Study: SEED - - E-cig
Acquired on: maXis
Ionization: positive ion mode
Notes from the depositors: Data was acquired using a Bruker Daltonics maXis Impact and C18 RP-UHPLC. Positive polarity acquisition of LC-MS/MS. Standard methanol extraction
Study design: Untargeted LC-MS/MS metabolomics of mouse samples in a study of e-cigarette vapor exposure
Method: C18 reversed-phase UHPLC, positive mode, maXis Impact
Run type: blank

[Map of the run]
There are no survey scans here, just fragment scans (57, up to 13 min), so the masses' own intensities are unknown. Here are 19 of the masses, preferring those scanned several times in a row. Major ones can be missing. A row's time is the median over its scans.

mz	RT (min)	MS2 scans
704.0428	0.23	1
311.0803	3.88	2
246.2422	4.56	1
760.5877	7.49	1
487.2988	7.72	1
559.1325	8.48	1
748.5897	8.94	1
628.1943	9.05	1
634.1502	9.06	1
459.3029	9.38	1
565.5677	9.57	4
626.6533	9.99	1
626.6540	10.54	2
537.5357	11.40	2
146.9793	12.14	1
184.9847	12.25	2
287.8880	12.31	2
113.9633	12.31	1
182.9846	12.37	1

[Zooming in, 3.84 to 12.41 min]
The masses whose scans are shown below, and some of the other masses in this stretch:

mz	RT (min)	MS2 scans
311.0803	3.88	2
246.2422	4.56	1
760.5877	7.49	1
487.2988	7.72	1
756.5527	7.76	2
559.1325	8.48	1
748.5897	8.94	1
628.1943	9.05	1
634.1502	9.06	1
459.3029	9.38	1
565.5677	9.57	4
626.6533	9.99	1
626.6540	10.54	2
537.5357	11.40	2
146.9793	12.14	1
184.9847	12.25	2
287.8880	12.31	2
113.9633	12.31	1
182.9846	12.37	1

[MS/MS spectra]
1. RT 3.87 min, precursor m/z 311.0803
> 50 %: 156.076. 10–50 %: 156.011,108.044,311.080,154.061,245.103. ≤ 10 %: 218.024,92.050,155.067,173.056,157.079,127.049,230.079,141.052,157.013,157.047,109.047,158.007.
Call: Likely Sulfadimethoxine, COc1cc(NS(=O)(=O)c2ccc(N)cc2)nc(OC)n1 (C12H14N4O4S, [M+H]+).
Annotated peaks:
  311.080 = C12H15N4O4S+ precursor
  245.103 = C12H13N4O2+ (loss of H2O2S)
  218.024 = C6H8N3O4S+ (loss of C6H7N)
  156.076 = C6H10N3O2+ (loss of C6H5NO2S)
  156.011 = C6H6NO2S+ (loss of C6H9N3O2)
  154.061 = C6H8N3O2+ (loss of C6H7NO2S)
  108.044 = C6H6NO+
  92.050 = C6H6N+
Candidates for C12H14N4O4S [M+H]+, with the chance of each:
  Sulfadimethoxine, COc1cc(NS(=O)(=O)c2ccc(N)cc2)nc(OC)n1, p=0.79
  sulphamoprine, COc1cc(OC)nc(NS(=O)(=O)c2ccc(N)cc2)n1, p=0.09
  Sulfadoxine, COc1ncnc(NS(=O)(=O)c2ccc(N)cc2)c1OC, p=0.05
  something else, p=0.07

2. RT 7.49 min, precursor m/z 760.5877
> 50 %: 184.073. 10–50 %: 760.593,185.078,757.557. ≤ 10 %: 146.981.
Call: Ion C42H83NO8P+, likely [M+H]+ of C42H82NO8P; structure open.
Annotated peaks:
  184.073 = C5H15NO4P+

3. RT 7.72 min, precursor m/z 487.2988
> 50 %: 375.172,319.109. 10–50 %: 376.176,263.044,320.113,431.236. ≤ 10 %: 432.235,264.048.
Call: [M+H]+ of C29H43O4P; best candidate, uncertain: CC(C)(C)c1cc2c(c(C(C)(C)C)c1)OP(=O)(O)Oc1c(cc(C(C)(C)C)cc1C(C)(C)C)C2. Likely class: Organic phosphoric acids and derivatives.
Annotated peaks:
  375.172 = C21H28O4P+ (loss of C8H16)
  319.109 = C17H20O4P+ (loss of C12H24)
  263.044 = C13H12O4P+
Candidates for C29H43O4P [M+H]+, with the chance of each:
  CC(C)(C)c1cc2c(c(C(C)(C)C)c1)OP(=O)(O)Oc1c(cc(C(C)(C)C)cc1C(C)(C)C)C2, p=0.58
  something else, p=0.42

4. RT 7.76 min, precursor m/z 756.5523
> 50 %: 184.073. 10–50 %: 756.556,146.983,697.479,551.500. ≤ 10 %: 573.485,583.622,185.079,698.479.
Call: Ion C42H79NO8P+, likely [M+H]+ of C42H78NO8P; structure open. Likely class: Glycerophospholipids.
Annotated peaks:
  756.556 = C42H79NO8P+ precursor
  697.479 = C39H70O8P+ (loss of C3H9N)
  573.485 = C37H65O4+ (loss of C5H14NO4P)
  551.500 = C35H67O4+
  184.073 = C5H15NO4P+
  146.983 = C4H4O4P+

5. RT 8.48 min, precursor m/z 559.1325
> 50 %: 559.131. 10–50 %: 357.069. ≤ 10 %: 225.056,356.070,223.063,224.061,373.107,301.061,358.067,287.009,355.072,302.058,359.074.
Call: Likely siloxane background ion. This scan alone may not settle the call.

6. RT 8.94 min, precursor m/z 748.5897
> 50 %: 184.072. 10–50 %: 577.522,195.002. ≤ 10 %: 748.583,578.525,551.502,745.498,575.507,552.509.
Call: Probably PC 33:0, C41H82NO8P, as [M+H]+.
Annotated peaks:
  748.583 = C41H83NO8P+ precursor
  552.509 = C38H66NO+
  551.502 = C35H67O4+ (loss of C6H16NO4P)
  184.072 = C5H15NO4P+

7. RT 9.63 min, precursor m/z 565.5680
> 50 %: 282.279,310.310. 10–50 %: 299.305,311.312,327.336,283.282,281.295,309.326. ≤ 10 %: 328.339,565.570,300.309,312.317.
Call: Likely N-[2-(hexadecanoylamino)ethyl]octadecanamide, CCCCCCCCCCCCCCCCCC(=O)NCCNC(=O)CCCCCCCCCCCCCCC or a close isomer (C36H72N2O2, [M+H]+).
Annotated peaks:
  565.570 = C36H73N2O2+ precursor
  327.336 = C20H43N2O+
  310.310 = C20H40NO+
  309.326 = C20H41N2+
  299.305 = C18H39N2O+
  282.279 = C18H36NO+
  281.295 = C18H37N2+

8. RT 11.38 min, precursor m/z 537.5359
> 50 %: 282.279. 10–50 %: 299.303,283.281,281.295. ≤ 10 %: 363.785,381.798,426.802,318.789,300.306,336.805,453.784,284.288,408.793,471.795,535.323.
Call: [M+H]+ of C34H68N2O2; a weak lead is N-[2-(hexadecanoylamino)ethyl]hexadecanamide, CCCCCCCCCCCCCCCC(=O)NCCNC(=O)CCCCCCCCCCCCCCC or something close to it. This scan alone may not settle the call.
Annotated peaks:
  299.303 = C18H39N2O+
  282.279 = C18H36NO+
  281.295 = C18H37N2+

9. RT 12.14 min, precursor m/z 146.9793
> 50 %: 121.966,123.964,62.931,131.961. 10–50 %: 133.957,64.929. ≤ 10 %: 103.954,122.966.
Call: Likely inorganic or metal-containing ion.

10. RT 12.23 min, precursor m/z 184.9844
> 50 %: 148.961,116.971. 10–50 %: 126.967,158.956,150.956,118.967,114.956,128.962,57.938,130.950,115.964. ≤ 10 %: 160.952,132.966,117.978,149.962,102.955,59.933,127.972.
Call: Likely inorganic or metal-containing ion.

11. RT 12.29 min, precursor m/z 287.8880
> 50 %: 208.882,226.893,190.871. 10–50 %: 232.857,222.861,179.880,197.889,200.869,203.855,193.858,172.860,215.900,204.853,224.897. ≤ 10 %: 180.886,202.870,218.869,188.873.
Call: Likely inorganic or metal-containing ion.

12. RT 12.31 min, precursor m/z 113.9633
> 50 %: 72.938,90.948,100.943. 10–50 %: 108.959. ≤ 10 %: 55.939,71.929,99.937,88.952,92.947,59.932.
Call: Likely inorganic or metal-containing ion.

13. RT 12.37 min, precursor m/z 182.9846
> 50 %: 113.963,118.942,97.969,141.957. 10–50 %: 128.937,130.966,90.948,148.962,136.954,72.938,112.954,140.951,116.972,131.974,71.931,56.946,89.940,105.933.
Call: Likely inorganic or metal-containing ion.

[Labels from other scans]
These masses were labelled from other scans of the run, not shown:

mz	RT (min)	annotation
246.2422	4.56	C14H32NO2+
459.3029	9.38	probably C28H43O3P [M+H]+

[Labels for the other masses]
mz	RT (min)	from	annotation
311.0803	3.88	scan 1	likely Sulfadimethoxine, C12H14N4O4S [M+H]+, often an added standard
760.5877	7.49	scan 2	probably C42H82NO8P [M+H]+
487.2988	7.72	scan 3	tentatively CC(C)(C)c1cc2c(c(C(C)(C)C)c1)OP(=O)(O)Oc1c(cc(C(C)(C)C)cc1C(C)(C)C)C2, C29H43O4P [M+H]+, usually a lab contaminant
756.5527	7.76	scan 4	probably C42H78NO8P [M+H]+
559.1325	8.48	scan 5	probably a siloxane background ion
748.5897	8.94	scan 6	likely PC 33:0, C41H82NO8P [M+H]+
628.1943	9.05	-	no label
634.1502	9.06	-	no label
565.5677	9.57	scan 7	likely N-[2-(hexadecanoylamino)ethyl]octadecanamide or an isomer, C36H72N2O2 [M+H]+, usually a lab contaminant
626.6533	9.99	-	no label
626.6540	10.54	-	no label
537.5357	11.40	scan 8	tentatively N-[2-(hexadecanoylamino)ethyl]hexadecanamide or an isomer, C34H68N2O2 [M+H]+, usually a lab contaminant
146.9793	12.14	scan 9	probably an inorganic or metal-containing ion
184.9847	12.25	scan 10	probably an inorganic or metal-containing ion
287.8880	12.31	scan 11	probably an inorganic or metal-containing ion
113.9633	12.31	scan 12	probably an inorganic or metal-containing ion
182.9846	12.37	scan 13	probably an inorganic or metal-containing ion